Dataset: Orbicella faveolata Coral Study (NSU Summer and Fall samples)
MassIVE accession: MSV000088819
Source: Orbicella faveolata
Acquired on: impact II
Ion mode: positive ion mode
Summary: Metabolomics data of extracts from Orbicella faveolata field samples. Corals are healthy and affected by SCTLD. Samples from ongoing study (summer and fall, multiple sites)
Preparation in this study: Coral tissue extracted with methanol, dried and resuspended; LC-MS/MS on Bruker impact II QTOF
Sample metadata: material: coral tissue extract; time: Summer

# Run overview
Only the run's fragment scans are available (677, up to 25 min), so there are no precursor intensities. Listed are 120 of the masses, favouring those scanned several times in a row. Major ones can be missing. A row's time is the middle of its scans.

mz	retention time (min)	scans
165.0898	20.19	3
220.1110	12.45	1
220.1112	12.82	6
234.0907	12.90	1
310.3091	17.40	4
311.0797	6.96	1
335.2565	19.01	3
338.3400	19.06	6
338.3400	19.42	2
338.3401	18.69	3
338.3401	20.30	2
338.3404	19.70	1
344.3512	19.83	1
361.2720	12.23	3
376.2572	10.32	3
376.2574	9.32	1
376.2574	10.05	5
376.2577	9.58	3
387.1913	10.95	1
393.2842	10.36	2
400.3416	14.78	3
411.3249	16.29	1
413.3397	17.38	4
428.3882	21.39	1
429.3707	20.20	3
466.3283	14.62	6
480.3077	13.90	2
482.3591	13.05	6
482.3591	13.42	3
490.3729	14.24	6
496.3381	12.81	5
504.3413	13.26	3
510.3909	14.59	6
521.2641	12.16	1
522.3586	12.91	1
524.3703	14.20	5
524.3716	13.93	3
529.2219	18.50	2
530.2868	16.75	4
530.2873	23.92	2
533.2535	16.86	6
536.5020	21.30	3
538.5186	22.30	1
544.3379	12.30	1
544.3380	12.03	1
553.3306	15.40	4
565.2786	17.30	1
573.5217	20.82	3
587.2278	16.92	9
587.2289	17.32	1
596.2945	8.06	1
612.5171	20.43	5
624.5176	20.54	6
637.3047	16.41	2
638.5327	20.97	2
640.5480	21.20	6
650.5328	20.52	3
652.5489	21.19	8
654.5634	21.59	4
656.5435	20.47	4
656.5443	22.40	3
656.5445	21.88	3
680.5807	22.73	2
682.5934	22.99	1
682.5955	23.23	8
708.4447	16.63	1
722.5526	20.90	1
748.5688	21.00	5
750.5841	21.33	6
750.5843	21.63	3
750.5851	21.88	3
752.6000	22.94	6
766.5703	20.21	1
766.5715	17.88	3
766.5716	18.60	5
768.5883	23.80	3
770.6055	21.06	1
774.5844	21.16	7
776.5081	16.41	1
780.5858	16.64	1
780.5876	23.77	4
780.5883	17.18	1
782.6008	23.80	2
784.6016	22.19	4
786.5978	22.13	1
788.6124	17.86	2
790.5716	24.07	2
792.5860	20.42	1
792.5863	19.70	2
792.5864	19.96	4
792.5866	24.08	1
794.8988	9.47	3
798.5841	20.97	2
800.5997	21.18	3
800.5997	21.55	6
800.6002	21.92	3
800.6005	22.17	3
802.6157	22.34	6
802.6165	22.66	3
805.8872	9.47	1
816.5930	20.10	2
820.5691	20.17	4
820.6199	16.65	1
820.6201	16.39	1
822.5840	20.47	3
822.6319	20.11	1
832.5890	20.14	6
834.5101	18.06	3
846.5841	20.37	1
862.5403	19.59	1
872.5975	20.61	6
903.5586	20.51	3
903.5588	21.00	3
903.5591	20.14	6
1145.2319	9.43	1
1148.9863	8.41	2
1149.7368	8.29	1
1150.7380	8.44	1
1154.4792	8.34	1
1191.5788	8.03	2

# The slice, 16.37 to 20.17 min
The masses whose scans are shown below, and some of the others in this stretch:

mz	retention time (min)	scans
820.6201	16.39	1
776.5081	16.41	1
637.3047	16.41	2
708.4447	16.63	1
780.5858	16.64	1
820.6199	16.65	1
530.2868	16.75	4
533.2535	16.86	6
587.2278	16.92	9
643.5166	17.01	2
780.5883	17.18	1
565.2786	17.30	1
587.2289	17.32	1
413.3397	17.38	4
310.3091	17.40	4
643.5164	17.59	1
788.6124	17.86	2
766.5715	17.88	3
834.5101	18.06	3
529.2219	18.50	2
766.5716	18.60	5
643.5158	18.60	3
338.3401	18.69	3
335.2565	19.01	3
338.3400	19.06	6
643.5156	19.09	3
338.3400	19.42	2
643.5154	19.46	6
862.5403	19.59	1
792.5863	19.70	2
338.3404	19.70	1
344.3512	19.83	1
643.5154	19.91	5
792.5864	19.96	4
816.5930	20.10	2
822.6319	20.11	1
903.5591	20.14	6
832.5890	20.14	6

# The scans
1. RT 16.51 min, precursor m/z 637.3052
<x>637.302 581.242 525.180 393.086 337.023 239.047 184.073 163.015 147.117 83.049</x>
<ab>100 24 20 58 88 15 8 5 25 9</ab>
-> Tentatively CC(C)(C)c1ccc(OP2(=O)OCC3(CO2)COP(=O)(Oc2ccc(C(C)(C)C)cc2C(C)(C)C)OC3)c(C(C)(C)C)c1 (C33H50O8P2, [M+H]+).
Ranked candidates for C33H50O8P2 [M+H]+:
- CC(C)(C)c1ccc(OP2(=O)OCC3(CO2)COP(=O)(Oc2ccc(C(C)(C)C)cc2C(C)(C)C)OC3)c(C(C)(C)C)c1 63%
- other 37%
Peaks:
- 637.302 C33H51O8P2+ (precursor)
- 581.242 C29H43O8P2+ (C4H8 lost)
- 525.180 C25H35O8P2+
- 393.086 C15H23O8P2+
- 337.023 C11H15O8P2+
- 239.047 C11H12O4P+
- 163.015 C5H8O4P+
- 147.117 C11H15+
- 83.049 C5H7O+

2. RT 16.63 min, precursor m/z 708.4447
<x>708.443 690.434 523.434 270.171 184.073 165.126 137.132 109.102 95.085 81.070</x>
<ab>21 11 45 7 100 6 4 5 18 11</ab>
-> Tentatively the lipid PS 29:1;O (C35H66NO11P, [M+H]+).
Peaks:
- 708.443 C35H67NO11P+ (precursor)
- 690.434 C35H65NO10P+ (H2O lost)
- 523.434 C32H59O5+
- 270.171 C14H24NO4+
- 165.126 C11H17O+
- 137.132 C10H17+
- 109.102 C8H13+
- 95.085 C7H11+
- 81.070 C6H9+

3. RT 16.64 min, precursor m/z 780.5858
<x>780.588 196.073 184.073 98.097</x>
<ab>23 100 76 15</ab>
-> Tentative composition C45H83NO7P+.
Peaks:
- 780.588 C45H83NO7P+ (precursor)
- 196.073 C6H15NO4P+
- 98.097 C6H12N+

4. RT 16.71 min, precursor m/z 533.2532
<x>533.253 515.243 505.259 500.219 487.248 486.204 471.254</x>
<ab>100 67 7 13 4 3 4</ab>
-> Ion C33H33N4O3+, likely [M+H]+ of C33H32N4O3; structure open. Class: Tetrapyrroles and derivatives.
Peaks:
- 533.253 C33H33N4O3+ (precursor)
- 515.243 C33H31N4O2+ (H2O lost)
- 505.259 C32H33N4O2+ (CO lost)
- 500.219 C32H28N4O2+•
- 487.248 C32H31N4O+ (CH2O2 lost)
- 471.254 C32H31N4+ (CH2O3 lost)

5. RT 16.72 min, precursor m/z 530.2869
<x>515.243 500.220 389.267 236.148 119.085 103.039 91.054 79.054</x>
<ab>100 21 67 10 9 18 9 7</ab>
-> Losses from the precursor: C2H8NO4P to 389.267. Fragments with one fitting formula: 119.085 C9H11+, 103.039 C4H7O3+, 91.054 C7H7+, 79.054 C6H7+. No confident formula. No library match.

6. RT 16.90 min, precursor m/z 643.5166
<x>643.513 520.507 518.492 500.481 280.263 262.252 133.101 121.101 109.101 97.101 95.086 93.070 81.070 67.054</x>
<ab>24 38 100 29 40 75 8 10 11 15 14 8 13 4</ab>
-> Ion C36H72N2O5P+, likely [M+H]+ of C36H71N2O5P; structure open.
Ranked candidates for C36H71N2O5P [M+H]+:
- CCCCCCCCCC=CCCC=CC(O)C(COP(=O)(O)CCN)NC(=O)CCCCCCCCCCCCCCC 57%
- other 43%
Peaks:
- 643.513 C36H72N2O5P+ (precursor)
- 520.507 C34H66NO2+
- 518.492 C34H64NO2+
- 500.481 C34H62NO+
- 280.263 C18H34NO+
- 262.252 C18H32N+
- 133.101 C10H13+
- 121.101 C9H13+
- 109.101 C8H13+
- 97.101 C7H13+
- 95.086 C7H11+
- 93.070 C7H9+
- 81.070 C6H9+
- 67.054 C5H7+

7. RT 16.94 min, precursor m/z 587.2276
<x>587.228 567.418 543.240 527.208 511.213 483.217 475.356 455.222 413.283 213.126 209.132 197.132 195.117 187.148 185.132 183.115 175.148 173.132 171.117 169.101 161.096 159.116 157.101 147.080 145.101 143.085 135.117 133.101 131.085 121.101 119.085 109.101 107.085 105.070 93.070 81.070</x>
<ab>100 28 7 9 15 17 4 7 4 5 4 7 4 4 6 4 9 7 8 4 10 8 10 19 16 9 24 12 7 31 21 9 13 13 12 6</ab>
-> Losses from the precursor: CO2 to 543.240, C2H4O2 to 527.208. Fragments with one fitting formula: 173.132 C13H17+, 171.117 C13H15+, 169.101 C13H13+, 159.116 C12H15+, 157.101 C12H13+, 145.101 C11H13+, 143.085 C11H11+, 135.117 C10H15+, 133.101 C10H13+, 131.085 C10H11+, 121.101 C9H13+, 119.085 C9H11+, 109.101 C8H13+, 107.085 C8H11+, 105.070 C8H9+, 93.070 C7H9+, 81.070 C6H9+. No confident formula. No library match.

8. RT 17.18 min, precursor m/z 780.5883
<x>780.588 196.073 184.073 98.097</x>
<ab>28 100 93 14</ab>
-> Tentative composition C45H83NO7P+.
Peaks:
- 780.588 C45H83NO7P+ (precursor)
- 196.073 C6H15NO4P+
- 98.097 C6H12N+

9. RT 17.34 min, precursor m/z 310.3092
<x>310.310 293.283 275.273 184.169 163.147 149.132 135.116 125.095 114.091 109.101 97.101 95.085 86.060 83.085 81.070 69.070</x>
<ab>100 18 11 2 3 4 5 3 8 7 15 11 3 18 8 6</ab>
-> Tentatively the lipid FA 20:1 amide (C20H39NO, [M+H]+).
Peaks:
- 310.310 C20H40NO+ (precursor)
- 293.283 C20H37O+ (NH3 lost)
- 275.273 C20H35+ (H2O + NH3 lost)
- 184.169 C11H22NO+
- 163.147 C12H19+
- 149.132 C11H17+
- 135.116 C10H15+
- 125.095 C8H13O+
- 114.091 C6H12NO+
- 109.101 C8H13+
- 97.101 C7H13+
- 95.085 C7H11+
- 86.060 C4H8NO+
- 83.085 C6H11+
- 81.070 C6H9+
- 69.070 C5H9+

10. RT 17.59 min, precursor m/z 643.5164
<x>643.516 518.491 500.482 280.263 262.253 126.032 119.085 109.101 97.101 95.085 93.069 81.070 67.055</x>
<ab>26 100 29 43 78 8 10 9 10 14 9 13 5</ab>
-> Ion C36H72N2O5P+, likely [M+H]+ of C36H71N2O5P; structure open.
Ranked candidates for C36H71N2O5P [M+H]+:
- CCCCCCCCCC=CCCC=CC(O)C(COP(=O)(O)CCN)NC(=O)CCCCCCCCCCCCCCC 57%
- other 43%
Peaks:
- 643.516 C36H72N2O5P+ (precursor)
- 518.491 C34H64NO2+
- 500.482 C34H62NO+
- 280.263 C18H34NO+
- 262.253 C18H32N+
- 126.032 C2H9NO3P+
- 119.085 C9H11+
- 109.101 C8H13+
- 97.101 C7H13+
- 95.085 C7H11+
- 93.069 C7H9+
- 81.070 C6H9+
- 67.055 C5H7+

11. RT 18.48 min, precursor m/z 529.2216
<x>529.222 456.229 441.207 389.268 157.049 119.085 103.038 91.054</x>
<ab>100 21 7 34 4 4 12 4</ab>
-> Fragments with one fitting formula: 119.085 C9H11+, 103.038 C4H7O3+, 91.054 C7H7+. No confident formula. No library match.

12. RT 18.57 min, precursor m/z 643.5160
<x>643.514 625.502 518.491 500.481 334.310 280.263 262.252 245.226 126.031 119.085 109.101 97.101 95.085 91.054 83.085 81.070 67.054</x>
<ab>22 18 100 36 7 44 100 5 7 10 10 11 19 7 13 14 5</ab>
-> Ion C36H72N2O5P+, likely [M+H]+ of C36H71N2O5P; structure open.
Ranked candidates for C36H71N2O5P [M+H]+:
- CCCCCCCCCC=CCCC=CC(O)C(COP(=O)(O)CCN)NC(=O)CCCCCCCCCCCCCCC 57%
- other 43%
Peaks:
- 643.514 C36H72N2O5P+ (precursor)
- 625.502 C36H70N2O4P+ (H2O lost)
- 518.491 C34H64NO2+
- 500.481 C34H62NO+
- 334.310 C22H40NO+
- 280.263 C18H34NO+
- 262.252 C18H32N+
- 245.226 C18H29+
- 126.031 C2H9NO3P+
- 119.085 C9H11+
- 109.101 C8H13+
- 97.101 C7H13+
- 95.085 C7H11+
- 91.054 C7H7+
- 83.085 C6H11+
- 81.070 C6H9+
- 67.054 C5H7+

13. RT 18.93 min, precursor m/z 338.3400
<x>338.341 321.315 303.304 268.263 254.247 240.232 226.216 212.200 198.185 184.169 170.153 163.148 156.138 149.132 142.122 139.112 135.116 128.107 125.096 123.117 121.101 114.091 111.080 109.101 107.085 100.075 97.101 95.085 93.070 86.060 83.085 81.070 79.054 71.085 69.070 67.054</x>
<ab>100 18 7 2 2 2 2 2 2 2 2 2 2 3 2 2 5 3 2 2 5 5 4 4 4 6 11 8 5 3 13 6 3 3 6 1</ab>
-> Ion C22H44NO+, likely [M+H]+ of C22H43NO; structure open. Class: Fatty Acyls.
Peaks:
- 338.341 C22H44NO+ (precursor)
- 321.315 C22H41O+ (NH3 lost)
- 303.304 C22H39+ (H2O + NH3 lost)
- 268.263 C17H34NO+ (C5H10 lost)
- 254.247 C16H32NO+ (C6H12 lost)
- 240.232 C15H30NO+ (C7H14 lost)
- 226.216 C14H28NO+
- 212.200 C13H26NO+
- 198.185 C12H24NO+
- 184.169 C11H22NO+
- 170.153 C10H20NO+
- 163.148 C12H19+
- 156.138 C9H18NO+
- 149.132 C11H17+
- 142.122 C8H16NO+
- 139.112 C9H15O+
- 135.116 C10H15+
- 128.107 C7H14NO+
- 125.096 C8H13O+
- 123.117 C9H15+
- 121.101 C9H13+
- 114.091 C6H12NO+
- 111.080 C7H11O+
- 109.101 C8H13+
- 107.085 C8H11+
- 100.075 C5H10NO+
- 97.101 C7H13+
- 95.085 C7H11+
- 93.070 C7H9+
- 86.060 C4H8NO+
- 83.085 C6H11+
- 81.070 C6H9+
- 79.054 C6H7+
- 71.085 C5H11+
- 69.070 C5H9+
- 67.054 C5H7+

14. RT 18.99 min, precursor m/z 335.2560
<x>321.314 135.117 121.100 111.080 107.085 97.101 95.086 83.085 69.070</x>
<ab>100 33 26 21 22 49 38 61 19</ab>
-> Composition C21H35O3+; not identified further. A better scan would help confirm this.
Ranked candidates for C21H34O3 [M+H]+:
- 3-[(Z)-hexadec-7-enyl]-4-methylfuran-2,5-dione, CCCCCCCCC=CCCCCCCC1=C(C)C(=O)OC1=O 6%
- CCCC(C)CC(C)CC(C)C=C(C)c1oc(=O)c(C)c(O)c1C 5%
- other 89%
Peaks:
- 135.117 C10H15+
- 121.100 C9H13+
- 111.080 C7H11O+
- 107.085 C8H11+
- 97.101 C7H13+
- 95.086 C7H11+
- 83.085 C6H11+
- 69.070 C5H9+

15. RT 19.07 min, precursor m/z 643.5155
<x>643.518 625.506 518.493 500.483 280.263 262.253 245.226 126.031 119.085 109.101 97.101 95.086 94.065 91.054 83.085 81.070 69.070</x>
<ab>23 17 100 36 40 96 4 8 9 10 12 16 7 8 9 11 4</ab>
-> Ion C36H72N2O5P+, likely [M+H]+ of C36H71N2O5P; structure open.
Ranked candidates for C36H71N2O5P [M+H]+:
- CCCCCCCCCC=CCCC=CC(O)C(COP(=O)(O)CCN)NC(=O)CCCCCCCCCCCCCCC 57%
- other 43%
Peaks:
- 643.518 C36H72N2O5P+ (precursor)
- 625.506 C36H70N2O4P+ (H2O lost)
- 518.493 C34H64NO2+
- 500.483 C34H62NO+
- 280.263 C18H34NO+
- 262.253 C18H32N+
- 245.226 C18H29+
- 126.031 C2H9NO3P+
- 119.085 C9H11+
- 109.101 C8H13+
- 97.101 C7H13+
- 95.086 C7H11+
- 94.065 C6H8N+
- 91.054 C7H7+
- 83.085 C6H11+
- 81.070 C6H9+
- 69.070 C5H9+

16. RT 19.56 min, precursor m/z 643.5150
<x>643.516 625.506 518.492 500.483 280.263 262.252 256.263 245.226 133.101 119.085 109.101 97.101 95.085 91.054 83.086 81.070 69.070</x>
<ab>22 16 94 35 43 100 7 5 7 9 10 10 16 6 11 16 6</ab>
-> Ion C36H72N2O5P+, likely [M+H]+ of C36H71N2O5P; structure open.
Ranked candidates for C36H71N2O5P [M+H]+:
- CCCCCCCCCC=CCCC=CC(O)C(COP(=O)(O)CCN)NC(=O)CCCCCCCCCCCCCCC 57%
- other 43%
Peaks:
- 643.516 C36H72N2O5P+ (precursor)
- 625.506 C36H70N2O4P+ (H2O lost)
- 518.492 C34H64NO2+
- 500.483 C34H62NO+
- 280.263 C18H34NO+
- 262.252 C18H32N+
- 256.263 C16H34NO+
- 245.226 C18H29+
- 133.101 C10H13+
- 119.085 C9H11+
- 109.101 C8H13+
- 97.101 C7H13+
- 95.085 C7H11+
- 91.054 C7H7+
- 83.086 C6H11+
- 81.070 C6H9+
- 69.070 C5H9+

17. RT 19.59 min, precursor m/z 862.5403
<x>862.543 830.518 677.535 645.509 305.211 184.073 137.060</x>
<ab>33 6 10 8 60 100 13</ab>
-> Tentative composition C44H81NO13P+.
Ranked candidates for C44H80NO13P [M+H]+:
- CCCCCCCCCCCCCCCCCC(=O)OCC(COP(=O)(O)OCC(N)C(=O)O)OC(=O)CCCCCCC1C(O)CC(=O)C1C=CC(O)CCCCC 7%
- CCCCCCCCCCCCCCCCCC(=O)OC(COC(=O)CCCCCCC1C(=O)CC(O)C1C=CC(O)CCCCC)COP(=O)(O)OCC(N)C(=O)O 5%
- other 88%
Peaks:
- 862.543 C44H81NO13P+ (precursor)
- 830.518 C43H77NO12P+ (CH4O lost)
- 677.535 C41H73O7+
- 645.509 C40H69O6+
- 305.211 C19H29O3+
- 137.060 C8H9O2+

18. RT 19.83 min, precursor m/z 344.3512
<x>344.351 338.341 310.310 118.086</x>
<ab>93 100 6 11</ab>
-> Tentative composition C21H46NO2+.

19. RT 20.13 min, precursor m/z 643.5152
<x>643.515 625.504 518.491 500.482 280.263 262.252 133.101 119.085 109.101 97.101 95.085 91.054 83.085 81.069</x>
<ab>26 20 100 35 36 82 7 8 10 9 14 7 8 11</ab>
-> Ion C36H72N2O5P+, likely [M+H]+ of C36H71N2O5P; structure open.
Ranked candidates for C36H71N2O5P [M+H]+:
- CCCCCCCCCC=CCCC=CC(O)C(COP(=O)(O)CCN)NC(=O)CCCCCCCCCCCCCCC 57%
- other 43%
Peaks:
- 643.515 C36H72N2O5P+ (precursor)
- 625.504 C36H70N2O4P+ (H2O lost)
- 518.491 C34H64NO2+
- 500.482 C34H62NO+
- 280.263 C18H34NO+
- 262.252 C18H32N+
- 133.101 C10H13+
- 119.085 C9H11+
- 109.101 C8H13+
- 97.101 C7H13+
- 95.085 C7H11+
- 91.054 C7H7+
- 83.085 C6H11+
- 81.069 C6H9+

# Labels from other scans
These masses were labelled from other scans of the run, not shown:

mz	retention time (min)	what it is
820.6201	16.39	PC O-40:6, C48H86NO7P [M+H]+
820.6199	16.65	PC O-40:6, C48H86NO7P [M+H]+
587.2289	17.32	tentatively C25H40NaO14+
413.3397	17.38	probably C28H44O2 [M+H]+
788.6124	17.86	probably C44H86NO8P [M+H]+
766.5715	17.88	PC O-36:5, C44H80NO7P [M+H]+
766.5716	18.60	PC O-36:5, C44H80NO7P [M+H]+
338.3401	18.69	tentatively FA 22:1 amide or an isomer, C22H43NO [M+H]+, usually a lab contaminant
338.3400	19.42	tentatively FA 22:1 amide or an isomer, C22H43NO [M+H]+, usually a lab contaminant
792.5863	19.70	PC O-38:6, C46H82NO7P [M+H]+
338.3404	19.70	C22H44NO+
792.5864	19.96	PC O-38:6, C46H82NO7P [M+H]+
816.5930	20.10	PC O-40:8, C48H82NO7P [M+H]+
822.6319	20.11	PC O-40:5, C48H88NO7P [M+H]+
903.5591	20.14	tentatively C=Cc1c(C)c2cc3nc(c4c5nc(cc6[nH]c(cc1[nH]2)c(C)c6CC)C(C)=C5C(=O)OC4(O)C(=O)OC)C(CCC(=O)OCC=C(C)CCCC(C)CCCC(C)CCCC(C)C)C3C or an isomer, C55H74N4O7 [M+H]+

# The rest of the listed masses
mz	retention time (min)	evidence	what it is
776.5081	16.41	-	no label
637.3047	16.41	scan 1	tentatively CC(C)(C)c1ccc(OP2(=O)OCC3(CO2)COP(=O)(Oc2ccc(C(C)(C)C)cc2C(C)(C)C)OC3)c(C(C)(C)C)c1, C33H50O8P2 [M+H]+, usually a lab contaminant
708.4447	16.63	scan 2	tentatively PS 29:1;O, C35H66NO11P [M+H]+
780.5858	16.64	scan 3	tentatively C45H83NO7P+
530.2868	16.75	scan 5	no label
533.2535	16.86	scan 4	probably C33H32N4O3 [M+H]+
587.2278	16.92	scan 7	no label
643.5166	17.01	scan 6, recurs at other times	probably C36H71N2O5P [M+H]+ (perhaps background, or a peak's tail)
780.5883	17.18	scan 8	tentatively C45H83NO7P+
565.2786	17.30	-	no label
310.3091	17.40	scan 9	tentatively FA 20:1 amide, C20H39NO [M+H]+
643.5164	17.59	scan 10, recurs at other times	probably C36H71N2O5P [M+H]+ (perhaps background, or a peak's tail)
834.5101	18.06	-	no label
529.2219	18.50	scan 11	no label
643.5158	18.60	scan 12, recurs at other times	probably C36H71N2O5P [M+H]+ (perhaps background, or a peak's tail)
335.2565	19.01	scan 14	probably C21H35O3+
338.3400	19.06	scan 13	probably C22H43NO [M+H]+
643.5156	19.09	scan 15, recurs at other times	probably C36H71N2O5P [M+H]+ (perhaps background, or a peak's tail)
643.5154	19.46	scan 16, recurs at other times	probably C36H71N2O5P [M+H]+ (perhaps background, or a peak's tail)
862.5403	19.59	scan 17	tentatively C44H81NO13P+
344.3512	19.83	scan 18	tentatively C21H46NO2+
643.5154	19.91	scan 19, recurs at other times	probably C36H71N2O5P [M+H]+ (perhaps background, or a peak's tail)
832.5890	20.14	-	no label